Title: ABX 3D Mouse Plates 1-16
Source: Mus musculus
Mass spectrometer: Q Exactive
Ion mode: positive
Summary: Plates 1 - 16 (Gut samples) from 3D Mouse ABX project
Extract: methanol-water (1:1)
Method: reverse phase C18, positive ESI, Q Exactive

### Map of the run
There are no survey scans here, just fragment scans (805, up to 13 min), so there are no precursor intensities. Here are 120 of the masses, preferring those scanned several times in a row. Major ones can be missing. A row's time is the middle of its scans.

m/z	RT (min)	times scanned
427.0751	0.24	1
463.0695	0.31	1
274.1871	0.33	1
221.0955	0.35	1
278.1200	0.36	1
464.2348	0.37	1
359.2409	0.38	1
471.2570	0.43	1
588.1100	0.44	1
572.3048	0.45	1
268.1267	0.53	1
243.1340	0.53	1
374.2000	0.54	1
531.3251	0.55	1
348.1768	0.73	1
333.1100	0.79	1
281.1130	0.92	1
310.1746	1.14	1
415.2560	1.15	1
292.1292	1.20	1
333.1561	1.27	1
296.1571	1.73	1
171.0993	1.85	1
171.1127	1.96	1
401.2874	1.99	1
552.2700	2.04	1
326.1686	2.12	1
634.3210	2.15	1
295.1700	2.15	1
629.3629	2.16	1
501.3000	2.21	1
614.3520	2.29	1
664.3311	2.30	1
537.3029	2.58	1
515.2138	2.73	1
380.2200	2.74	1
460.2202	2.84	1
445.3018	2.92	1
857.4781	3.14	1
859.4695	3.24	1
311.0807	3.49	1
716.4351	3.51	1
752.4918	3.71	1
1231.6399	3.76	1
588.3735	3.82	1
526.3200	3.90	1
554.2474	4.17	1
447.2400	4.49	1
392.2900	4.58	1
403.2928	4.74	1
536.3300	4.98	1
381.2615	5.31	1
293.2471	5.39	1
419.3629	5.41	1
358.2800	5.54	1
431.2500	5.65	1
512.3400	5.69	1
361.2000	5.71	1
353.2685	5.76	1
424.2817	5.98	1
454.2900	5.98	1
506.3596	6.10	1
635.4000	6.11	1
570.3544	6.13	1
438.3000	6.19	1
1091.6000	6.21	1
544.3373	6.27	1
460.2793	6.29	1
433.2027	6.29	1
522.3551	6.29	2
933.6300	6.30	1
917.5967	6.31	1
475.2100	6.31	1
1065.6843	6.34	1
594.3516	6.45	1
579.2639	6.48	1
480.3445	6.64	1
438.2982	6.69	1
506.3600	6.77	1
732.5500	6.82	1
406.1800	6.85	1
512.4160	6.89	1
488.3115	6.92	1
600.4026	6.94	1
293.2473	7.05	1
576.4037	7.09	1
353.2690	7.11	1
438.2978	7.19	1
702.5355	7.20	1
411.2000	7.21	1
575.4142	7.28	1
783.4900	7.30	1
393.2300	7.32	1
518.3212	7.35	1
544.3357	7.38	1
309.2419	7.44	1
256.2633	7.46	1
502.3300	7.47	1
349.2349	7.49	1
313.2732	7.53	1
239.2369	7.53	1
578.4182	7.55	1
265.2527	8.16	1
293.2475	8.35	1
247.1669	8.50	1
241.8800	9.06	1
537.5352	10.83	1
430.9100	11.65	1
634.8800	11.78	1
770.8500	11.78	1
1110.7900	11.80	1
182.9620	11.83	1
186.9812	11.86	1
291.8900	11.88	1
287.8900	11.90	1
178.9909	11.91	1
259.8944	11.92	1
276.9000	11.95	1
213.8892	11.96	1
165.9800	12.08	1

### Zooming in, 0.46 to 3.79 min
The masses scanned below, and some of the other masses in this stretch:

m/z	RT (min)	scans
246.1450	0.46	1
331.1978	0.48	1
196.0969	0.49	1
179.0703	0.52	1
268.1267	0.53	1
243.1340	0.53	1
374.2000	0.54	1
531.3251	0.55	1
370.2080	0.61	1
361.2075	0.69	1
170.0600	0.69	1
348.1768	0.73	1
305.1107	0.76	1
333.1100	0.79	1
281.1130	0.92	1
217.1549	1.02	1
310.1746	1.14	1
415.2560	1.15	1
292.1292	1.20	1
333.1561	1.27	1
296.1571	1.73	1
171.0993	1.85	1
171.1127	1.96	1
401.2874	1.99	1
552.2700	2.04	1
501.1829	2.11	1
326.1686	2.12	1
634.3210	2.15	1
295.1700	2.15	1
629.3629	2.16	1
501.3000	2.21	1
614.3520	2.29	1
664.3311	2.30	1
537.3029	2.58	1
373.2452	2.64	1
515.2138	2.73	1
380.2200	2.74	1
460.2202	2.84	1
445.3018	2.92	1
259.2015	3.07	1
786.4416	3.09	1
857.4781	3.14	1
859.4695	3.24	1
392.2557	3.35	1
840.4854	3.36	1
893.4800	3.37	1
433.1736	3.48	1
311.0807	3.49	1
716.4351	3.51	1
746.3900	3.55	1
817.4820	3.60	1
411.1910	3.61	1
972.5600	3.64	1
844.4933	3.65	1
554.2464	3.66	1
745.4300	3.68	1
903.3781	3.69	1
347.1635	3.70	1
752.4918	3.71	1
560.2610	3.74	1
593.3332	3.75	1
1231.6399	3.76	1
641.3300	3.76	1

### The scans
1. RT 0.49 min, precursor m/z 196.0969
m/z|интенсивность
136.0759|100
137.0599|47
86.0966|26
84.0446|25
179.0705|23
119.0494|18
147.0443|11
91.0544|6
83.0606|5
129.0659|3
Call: [M+H]+ of C10H13NO3. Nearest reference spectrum Tyrosine methyl ester, COC(=O)C(N)Cc1ccc(O)cc1; the fit is partial, so an isomer is as likely. (Organic acids and derivatives > Carboxylic acids and derivatives).
Assigned peaks:
- 179.0705: C10H11O3+
- 147.0443: C9H7O2+
- 137.0599: C8H9O2+
- 136.0759: C8H10NO+
- 119.0494: C8H7O+
- 91.0544: C7H7+

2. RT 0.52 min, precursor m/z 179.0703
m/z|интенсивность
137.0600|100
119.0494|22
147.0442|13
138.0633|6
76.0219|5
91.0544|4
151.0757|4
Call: Elutes with scan 1, and together they fit one molecule, C10H13NO3, as [M+H]+ there and [M+H-NH3]+ here. That would make the ion C10H11O3+.
Assigned peaks:
- 151.0757: C9H11O2+
- 147.0442: C9H7O2+
- 137.0600: C8H9O2+
- 119.0494: C8H7O+

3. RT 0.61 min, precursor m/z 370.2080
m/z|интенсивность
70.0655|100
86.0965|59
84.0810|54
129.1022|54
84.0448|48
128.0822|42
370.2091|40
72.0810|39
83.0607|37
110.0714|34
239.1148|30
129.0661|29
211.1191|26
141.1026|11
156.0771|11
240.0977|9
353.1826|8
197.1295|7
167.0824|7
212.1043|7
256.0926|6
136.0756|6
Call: Ion formula C16H28N5O5+; adduct and structure open. Another ion of the same compound would help confirm this. Confidence 0.91.
Assigned peaks:
- 370.2091: C16H28N5O5+ precursor
- 353.1826: C16H25N4O5+
- 256.0926: C10H14N3O5+
- 240.0977: C10H14N3O4+
- 239.1148: C10H15N4O3+
- 211.1191: C9H15N4O2+
- 197.1295: C10H17N2O2+
- 167.0824: C8H11N2O2+
- 156.0771: C6H10N3O2+
- 141.1026: C7H13N2O+
- 136.0756: C8H10NO+
- 129.1022: C6H13N2O+
- 129.0661: C5H9N2O2+
- 128.0822: C5H10N3O+
- 110.0714: C5H8N3+
- 86.0965: C5H12N+
- 84.0810: C5H10N+
- 84.0448: C4H6NO+
- 83.0607: C4H7N2+
- 72.0810: C4H10N+
- 70.0655: C4H8N+

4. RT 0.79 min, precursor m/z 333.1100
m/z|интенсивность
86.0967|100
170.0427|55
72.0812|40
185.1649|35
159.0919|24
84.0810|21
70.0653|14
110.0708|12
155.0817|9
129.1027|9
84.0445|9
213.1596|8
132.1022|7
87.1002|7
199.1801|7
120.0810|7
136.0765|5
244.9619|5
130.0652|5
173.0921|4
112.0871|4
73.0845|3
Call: Small ions: 159.0919 C10H11N2+, 155.0817 C7H11N2O2+, 132.1022 C6H14NO2+, 129.1027 C6H13N2O+, 120.0810 C8H10N+, 110.0708 C5H8N3+, 86.0967 C5H12N+, 84.0810 C5H10N+, 84.0445 C4H6NO+, 72.0812 C4H10N+, 70.0653 C4H8N+. No formula scored well. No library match.

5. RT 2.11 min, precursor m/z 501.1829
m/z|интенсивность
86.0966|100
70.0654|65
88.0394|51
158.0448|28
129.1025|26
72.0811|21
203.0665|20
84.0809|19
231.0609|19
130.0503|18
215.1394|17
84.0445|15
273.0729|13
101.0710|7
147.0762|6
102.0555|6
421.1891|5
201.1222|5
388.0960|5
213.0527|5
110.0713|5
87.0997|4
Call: Small ions: 147.0762 C5H11N2O3+, 130.0503 C5H8NO3+, 129.1025 C6H13N2O+, 102.0555 C4H8NO2+, 101.0710 C4H9N2O+, 88.0394 C3H6NO2+, 86.0966 C5H12N+, 84.0809 C5H10N+, 84.0445 C4H6NO+, 72.0811 C4H10N+, 70.0654 C4H8N+. Ranked ion formulas (unconfirmed): C20H29N4O11+, score 0.28. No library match.

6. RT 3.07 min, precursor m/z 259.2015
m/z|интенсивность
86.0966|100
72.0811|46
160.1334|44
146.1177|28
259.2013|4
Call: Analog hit: H-Leu-Ile-OH | CCC(C)C(NC(=O)C(N)CC(C)C)C(=O)O | [M+H]+ | delta +14.0157 | +CH2. Ion C13H27N2O3+, neutral C13H26N2O3. Probably one more CH2 (methylated form or homolog); the site is not known.
Assigned peaks:
- 259.2013: C13H27N2O3+ precursor
- 160.1334: C8H18NO2+
- 146.1177: C7H16NO2+
- 86.0966: C5H12N+
- 72.0811: C4H10N+

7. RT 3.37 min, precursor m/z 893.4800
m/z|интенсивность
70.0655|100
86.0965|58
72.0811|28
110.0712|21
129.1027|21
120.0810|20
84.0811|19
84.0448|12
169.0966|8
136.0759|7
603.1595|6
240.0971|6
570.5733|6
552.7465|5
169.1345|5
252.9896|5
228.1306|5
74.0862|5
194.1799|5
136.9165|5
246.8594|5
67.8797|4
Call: Small ions: 136.0759 C8H10NO+, 129.1027 C6H13N2O+, 120.0810 C8H10N+, 110.0712 C5H8N3+, 86.0965 C5H12N+, 84.0811 C5H10N+, 84.0448 C4H6NO+, 72.0811 C4H10N+, 70.0655 C4H8N+. No formula scored well. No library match.

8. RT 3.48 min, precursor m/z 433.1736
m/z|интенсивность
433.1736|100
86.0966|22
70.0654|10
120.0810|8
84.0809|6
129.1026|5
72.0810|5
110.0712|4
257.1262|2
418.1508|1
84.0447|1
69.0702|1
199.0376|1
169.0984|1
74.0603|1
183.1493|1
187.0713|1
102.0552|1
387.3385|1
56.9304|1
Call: Ion formula probably C23H26N2NaO5+. Confidence 0.70.
Assigned peaks:
- 433.1736: C23H26N2NaO5+ precursor
- 257.1262: C13H18N2NaO2+
- 199.0376: C10H8NaO3+
- 183.1493: C10H19N2O+
- 129.1026: C6H13N2O+
- 120.0810: C8H10N+
- 86.0966: C5H12N+
- 84.0809: C5H10N+
- 84.0447: C4H6NO+
- 74.0603: C3H8NO+
- 72.0810: C4H10N+
- 70.0654: C4H8N+
- 69.0702: C5H9+

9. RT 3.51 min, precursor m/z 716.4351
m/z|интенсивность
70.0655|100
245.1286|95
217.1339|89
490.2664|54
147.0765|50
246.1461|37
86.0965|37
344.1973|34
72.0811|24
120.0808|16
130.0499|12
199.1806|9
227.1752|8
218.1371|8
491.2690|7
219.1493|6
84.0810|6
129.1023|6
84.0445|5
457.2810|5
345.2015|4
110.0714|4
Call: C36H58N7O8+; most likely C36H57N7O8 as [M+H]+. No structure assigned. Confidence 0.89. Likely class: Polypeptides.
Assigned peaks:
- 490.2664: C24H36N5O6+
- 344.1973: C19H26N3O3+
- 245.1286: C14H17N2O2+
- 227.1752: C12H23N2O2+
- 219.1493: C13H19N2O+
- 217.1339: C13H17N2O+
- 199.1806: C11H23N2O+
- 147.0765: C5H11N2O3+
- 130.0499: C5H8NO3+
- 129.1023: C6H13N2O+
- 120.0808: C8H10N+
- 86.0965: C5H12N+
- 84.0810: C5H10N+
- 84.0445: C4H6NO+
- 72.0811: C4H10N+
- 70.0655: C4H8N+

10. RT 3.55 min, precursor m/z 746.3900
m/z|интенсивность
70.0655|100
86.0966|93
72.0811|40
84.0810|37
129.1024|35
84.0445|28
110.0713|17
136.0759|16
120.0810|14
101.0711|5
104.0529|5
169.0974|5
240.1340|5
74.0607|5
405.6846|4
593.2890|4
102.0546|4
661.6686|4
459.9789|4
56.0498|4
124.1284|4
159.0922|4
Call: Small ions: 136.0759 C8H10NO+, 129.1024 C6H13N2O+, 120.0810 C8H10N+, 110.0713 C5H8N3+, 101.0711 C4H9N2O+, 86.0966 C5H12N+, 84.0810 C5H10N+, 84.0445 C4H6NO+, 72.0811 C4H10N+, 70.0655 C4H8N+. No formula scored well. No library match.

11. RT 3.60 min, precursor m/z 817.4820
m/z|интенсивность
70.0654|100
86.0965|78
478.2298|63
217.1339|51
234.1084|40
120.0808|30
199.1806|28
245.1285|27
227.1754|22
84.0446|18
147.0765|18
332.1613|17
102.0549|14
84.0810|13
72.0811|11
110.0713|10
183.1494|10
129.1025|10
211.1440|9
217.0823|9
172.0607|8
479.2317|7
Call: Ion formula probably C40H65N8O10+. Confidence 0.66.
Assigned peaks:
- 478.2298: C22H32N5O7+
- 245.1285: C14H17N2O2+
- 234.1084: C8H16N3O5+
- 227.1754: C12H23N2O2+
- 217.1339: C13H17N2O+
- 217.0823: C8H13N2O5+
- 211.1440: C11H19N2O2+
- 199.1806: C11H23N2O+
- 183.1494: C10H19N2O+
- 172.0607: C7H10NO4+
- 147.0765: C5H11N2O3+
- 129.1025: C6H13N2O+
- 120.0808: C8H10N+
- 110.0713: C5H8N3+
- 102.0549: C4H8NO2+
- 86.0965: C5H12N+
- 84.0810: C5H10N+
- 84.0446: C4H6NO+
- 72.0811: C4H10N+
- 70.0654: C4H8N+

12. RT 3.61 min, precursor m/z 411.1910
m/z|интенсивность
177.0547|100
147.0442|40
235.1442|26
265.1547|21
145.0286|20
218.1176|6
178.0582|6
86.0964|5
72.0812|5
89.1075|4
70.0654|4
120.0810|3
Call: [M+H]+ of C23H26N2O5, probably COc1cc(C=CC(=O)NCCCCNC(=O)C=Cc2ccc(O)cc2)ccc1O. Confidence 0.71.
Structure candidates for C23H26N2O5 [M+H]+, most likely first:
- COc1cc(C=CC(=O)NCCCCNC(=O)C=Cc2ccc(O)cc2)ccc1O 0.71
- Coumaroyl feruloylputrescine, COc1cc(C=CC(=O)N(CCCCN)C(=O)C=Cc2ccc(O)cc2)ccc1O 0.04
- not listed 0.25
Assigned peaks:
- 265.1547: C14H21N2O3+
- 235.1442: C13H19N2O2+ from *NCCCCNC(=O)C=Cc1ccc(O)cc1
- 218.1176: C13H16NO2+ from *CCCCNC(=O)C=Cc1ccc(O)cc1
- 177.0547: C10H9O3+ feruloyl acylium
- 147.0442: C9H7O2+ coumaroyl acylium
- 145.0286: C9H5O2+
- 89.1075: C4H13N2+
- 86.0964: C5H12N+
- 72.0812: C4H10N+
- 70.0654: C4H8N+

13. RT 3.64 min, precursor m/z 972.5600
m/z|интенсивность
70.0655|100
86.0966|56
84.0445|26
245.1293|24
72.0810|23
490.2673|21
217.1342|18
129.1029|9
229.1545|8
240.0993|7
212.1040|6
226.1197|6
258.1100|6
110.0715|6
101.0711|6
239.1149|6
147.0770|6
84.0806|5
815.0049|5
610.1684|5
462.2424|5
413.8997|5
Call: Small ions: 147.0770 C5H11N2O3+, 129.1029 C6H13N2O+, 110.0715 C5H8N3+, 101.0711 C4H9N2O+, 86.0966 C5H12N+, 84.0806 C5H10N+, 84.0445 C4H6NO+, 72.0810 C4H10N+, 70.0655 C4H8N+. No formula scored well. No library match.

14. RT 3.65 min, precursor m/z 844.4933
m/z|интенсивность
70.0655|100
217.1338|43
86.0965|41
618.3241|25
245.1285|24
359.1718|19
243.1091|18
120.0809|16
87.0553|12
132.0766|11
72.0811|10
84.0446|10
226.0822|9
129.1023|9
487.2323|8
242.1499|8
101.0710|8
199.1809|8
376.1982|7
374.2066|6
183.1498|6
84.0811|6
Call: Ion formula probably C41H66N9O10+. Confidence 0.52.
Assigned peaks:
- 618.3241: C29H44N7O8+
- 245.1285: C14H17N2O2+
- 243.1091: C9H15N4O4+
- 242.1499: C11H20N3O3+
- 226.0822: C9H12N3O4+
- 217.1338: C13H17N2O+
- 199.1809: C11H23N2O+
- 183.1498: C10H19N2O+
- 132.0766: C4H10N3O2+
- 129.1023: C6H13N2O+
- 120.0809: C8H10N+
- 101.0710: C4H9N2O+
- 87.0553: C3H7N2O+
- 86.0965: C5H12N+
- 84.0811: C5H10N+
- 84.0446: C4H6NO+
- 72.0811: C4H10N+
- 70.0655: C4H8N+

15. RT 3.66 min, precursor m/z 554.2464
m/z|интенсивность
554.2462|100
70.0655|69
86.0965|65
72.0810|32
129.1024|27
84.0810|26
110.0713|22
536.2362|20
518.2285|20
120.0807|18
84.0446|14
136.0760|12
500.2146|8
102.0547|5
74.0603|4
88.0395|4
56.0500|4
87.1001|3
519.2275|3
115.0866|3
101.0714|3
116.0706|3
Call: Mass differences fit H2O to 536.2362, 3 H2O to 500.2146. Small ions: 136.0760 C8H10NO+, 129.1024 C6H13N2O+, 120.0807 C8H10N+, 110.0713 C5H8N3+, 102.0547 C4H8NO2+, 88.0395 C3H6NO2+, 86.0965 C5H12N+, 84.0810 C5H10N+, 84.0446 C4H6NO+, 74.0603 C3H8NO+, 72.0810 C4H10N+, 70.0655 C4H8N+, 56.0500 C3H6N+. Ranked ion formulas (unconfirmed): C27H37N3NaO8+, score 0.14. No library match.

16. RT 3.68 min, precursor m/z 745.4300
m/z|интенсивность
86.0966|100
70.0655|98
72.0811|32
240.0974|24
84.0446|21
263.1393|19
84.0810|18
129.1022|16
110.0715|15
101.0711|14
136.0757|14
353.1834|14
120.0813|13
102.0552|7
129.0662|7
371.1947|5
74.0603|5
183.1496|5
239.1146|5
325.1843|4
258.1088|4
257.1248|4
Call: Small ions: 136.0757 C8H10NO+, 129.1022 C6H13N2O+, 129.0662 C5H9N2O2+, 120.0813 C8H10N+, 110.0715 C5H8N3+, 102.0552 C4H8NO2+, 101.0711 C4H9N2O+, 86.0966 C5H12N+, 84.0810 C5H10N+, 84.0446 C4H6NO+, 74.0603 C3H8NO+, 72.0811 C4H10N+, 70.0655 C4H8N+. No formula scored well. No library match.

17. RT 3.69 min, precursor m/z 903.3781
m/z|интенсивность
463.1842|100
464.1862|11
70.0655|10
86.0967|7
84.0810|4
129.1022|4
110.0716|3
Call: Small ions: 86.0967 C5H12N+, 70.0655 C4H8N+. No formula scored well. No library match.

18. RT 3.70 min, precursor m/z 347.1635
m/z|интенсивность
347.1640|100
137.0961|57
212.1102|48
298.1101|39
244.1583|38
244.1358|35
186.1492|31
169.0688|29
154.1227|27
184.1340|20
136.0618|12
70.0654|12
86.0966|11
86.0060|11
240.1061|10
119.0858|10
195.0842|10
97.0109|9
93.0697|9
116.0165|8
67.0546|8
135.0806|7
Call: Small ions: 154.1227 C9H16NO+, 137.0961 C9H13O+, 136.0618 C5H6N5+, 135.0806 C9H11O+, 119.0858 C9H11+, 93.0697 C7H9+, 86.0966 C5H12N+, 70.0654 C4H8N+, 67.0546 C5H7+. Ranked ion formulas (unconfirmed): C15H27N2O5S+, score 0.44. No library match.

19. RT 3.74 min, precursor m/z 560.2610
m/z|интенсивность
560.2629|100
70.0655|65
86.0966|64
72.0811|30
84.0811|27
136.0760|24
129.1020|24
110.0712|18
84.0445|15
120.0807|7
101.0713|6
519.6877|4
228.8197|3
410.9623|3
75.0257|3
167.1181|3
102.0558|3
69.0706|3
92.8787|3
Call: Small ions: 136.0760 C8H10NO+, 120.0807 C8H10N+, 110.0712 C5H8N3+, 101.0713 C4H9N2O+, 86.0966 C5H12N+, 84.0811 C5H10N+, 84.0445 C4H6NO+, 72.0811 C4H10N+, 70.0655 C4H8N+. No formula scored well. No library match.

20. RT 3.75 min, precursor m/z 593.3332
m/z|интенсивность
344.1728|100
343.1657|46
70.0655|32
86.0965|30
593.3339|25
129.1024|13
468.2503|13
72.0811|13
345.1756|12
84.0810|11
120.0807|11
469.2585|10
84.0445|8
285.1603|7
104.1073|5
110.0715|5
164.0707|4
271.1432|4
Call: Ion formula probably C33H45N4O6+. This scan alone may not settle the call. Confidence 0.84.
Structure candidates for C33H44N4O6 [M+H]+, most likely first:
- CCC1=C(C)C(Cc2[nH]c(C=C3N=C(CC4NC(=O)C(C)C4CC)C(C)=C3CCC(=O)O)c(CCC(=O)O)c2C)NC1=O (in silico) 0.11
- not listed 0.89
Assigned peaks:
- 593.3339: C33H45N4O6+ precursor
- 469.2585: C28H37O6+
- 468.2503: C26H34N3O5+
- 344.1728: C19H24N2O4+•
- 343.1657: C19H23N2O4+
- 285.1603: C17H21N2O2+
- 164.0707: C9H10NO2+
- 129.1024: C6H13N2O+
- 120.0807: C8H10N+
- 110.0715: C5H8N3+
- 104.1073: C5H14NO+
- 86.0965: C5H12N+
- 84.0810: C5H10N+
- 84.0445: C4H6NO+
- 72.0811: C4H10N+
- 70.0655: C4H8N+

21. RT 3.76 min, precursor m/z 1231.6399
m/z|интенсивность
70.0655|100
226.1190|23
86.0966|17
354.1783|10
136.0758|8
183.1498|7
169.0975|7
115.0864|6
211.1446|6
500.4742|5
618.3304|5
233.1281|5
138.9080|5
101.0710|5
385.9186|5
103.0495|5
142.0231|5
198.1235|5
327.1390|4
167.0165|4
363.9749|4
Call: Small ions: 169.0975 C8H13N2O2+, 136.0758 C8H10NO+, 115.0864 C5H11N2O+, 86.0966 C5H12N+, 70.0655 C4H8N+. No formula scored well. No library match.

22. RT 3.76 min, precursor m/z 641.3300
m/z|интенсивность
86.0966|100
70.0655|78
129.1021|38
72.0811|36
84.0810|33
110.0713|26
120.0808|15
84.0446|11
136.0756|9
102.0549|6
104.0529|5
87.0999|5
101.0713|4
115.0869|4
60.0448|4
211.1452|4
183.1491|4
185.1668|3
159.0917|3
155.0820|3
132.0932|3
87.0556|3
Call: Small ions: 136.0756 C8H10NO+, 129.1021 C6H13N2O+, 120.0808 C8H10N+, 110.0713 C5H8N3+, 102.0549 C4H8NO2+, 86.0966 C5H12N+, 84.0810 C5H10N+, 84.0446 C4H6NO+, 72.0811 C4H10N+, 70.0655 C4H8N+. No formula scored well. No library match.

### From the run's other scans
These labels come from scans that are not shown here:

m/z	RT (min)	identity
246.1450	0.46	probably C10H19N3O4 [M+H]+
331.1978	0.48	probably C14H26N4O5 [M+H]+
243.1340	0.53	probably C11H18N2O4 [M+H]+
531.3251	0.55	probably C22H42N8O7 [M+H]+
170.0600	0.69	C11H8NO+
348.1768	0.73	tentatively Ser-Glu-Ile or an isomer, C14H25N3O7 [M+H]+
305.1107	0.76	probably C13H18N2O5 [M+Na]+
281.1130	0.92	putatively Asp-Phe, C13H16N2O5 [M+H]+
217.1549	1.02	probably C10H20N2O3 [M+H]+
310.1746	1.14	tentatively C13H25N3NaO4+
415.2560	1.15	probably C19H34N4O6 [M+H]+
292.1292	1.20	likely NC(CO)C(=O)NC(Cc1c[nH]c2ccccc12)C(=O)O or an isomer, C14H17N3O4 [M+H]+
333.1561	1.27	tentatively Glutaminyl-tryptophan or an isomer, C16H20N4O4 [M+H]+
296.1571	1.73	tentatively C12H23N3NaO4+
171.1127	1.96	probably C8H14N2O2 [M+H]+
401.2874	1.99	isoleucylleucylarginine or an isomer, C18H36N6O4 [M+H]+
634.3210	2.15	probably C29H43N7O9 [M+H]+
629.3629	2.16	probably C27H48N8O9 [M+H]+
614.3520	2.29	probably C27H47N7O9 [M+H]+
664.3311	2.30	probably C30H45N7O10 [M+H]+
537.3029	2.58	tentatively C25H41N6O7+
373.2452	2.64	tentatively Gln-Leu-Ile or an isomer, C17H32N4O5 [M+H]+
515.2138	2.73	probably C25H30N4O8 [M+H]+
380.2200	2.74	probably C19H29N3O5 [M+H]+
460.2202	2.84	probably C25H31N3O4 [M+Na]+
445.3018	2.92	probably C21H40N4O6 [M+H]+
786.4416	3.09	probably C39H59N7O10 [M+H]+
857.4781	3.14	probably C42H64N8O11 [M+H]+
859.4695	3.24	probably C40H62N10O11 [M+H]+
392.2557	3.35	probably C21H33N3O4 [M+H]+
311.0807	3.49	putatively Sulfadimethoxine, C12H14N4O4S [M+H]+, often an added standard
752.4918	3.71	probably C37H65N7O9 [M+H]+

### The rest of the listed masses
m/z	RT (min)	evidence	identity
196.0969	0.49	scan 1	tentatively Tyrosine methyl ester or an isomer, C10H13NO3 [M+H]+
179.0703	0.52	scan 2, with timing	probably [M+H-NH3]+ of the molecule that gives 196.0969 (tentatively Tyrosine methyl ester or an isomer)
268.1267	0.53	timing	probably [M+Na]+ of the molecule that gives 246.1450 (C10H19N3O4)
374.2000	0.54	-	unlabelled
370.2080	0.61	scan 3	probably C16H28N5O5+
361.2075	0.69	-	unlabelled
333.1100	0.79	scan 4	unlabelled
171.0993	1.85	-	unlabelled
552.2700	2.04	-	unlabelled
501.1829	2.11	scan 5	unlabelled
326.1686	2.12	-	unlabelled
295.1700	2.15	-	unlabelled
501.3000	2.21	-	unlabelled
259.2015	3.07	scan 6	probably C13H26N2O3 [M+H]+
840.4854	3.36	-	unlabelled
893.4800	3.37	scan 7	unlabelled
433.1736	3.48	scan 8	tentatively C23H26N2NaO5+
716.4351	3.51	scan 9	probably C36H57N7O8 [M+H]+
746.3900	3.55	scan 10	unlabelled
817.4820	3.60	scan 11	tentatively C40H65N8O10+
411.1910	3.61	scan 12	likely COc1cc(C=CC(=O)NCCCCNC(=O)C=Cc2ccc(O)cc2)ccc1O, C23H26N2O5 [M+H]+
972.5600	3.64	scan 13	unlabelled
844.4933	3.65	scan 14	tentatively C41H66N9O10+
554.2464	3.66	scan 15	unlabelled
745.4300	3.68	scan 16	unlabelled
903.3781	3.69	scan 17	unlabelled
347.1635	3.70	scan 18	unlabelled
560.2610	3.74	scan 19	unlabelled
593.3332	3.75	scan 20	tentatively C33H45N4O6+
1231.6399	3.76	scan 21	unlabelled
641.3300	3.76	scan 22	unlabelled

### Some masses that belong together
- At 0.46 min, 2 masses probably come from one molecule, C10H19N3O4: 246.1450 [M+H]+ and 268.1267 [M+Na]+.
- At 0.49 min, 2 masses probably come from one molecule, tentatively Tyrosine methyl ester or an isomer (C10H13NO3): 196.0969 [M+H]+ and 179.0703 [M+H-NH3]+.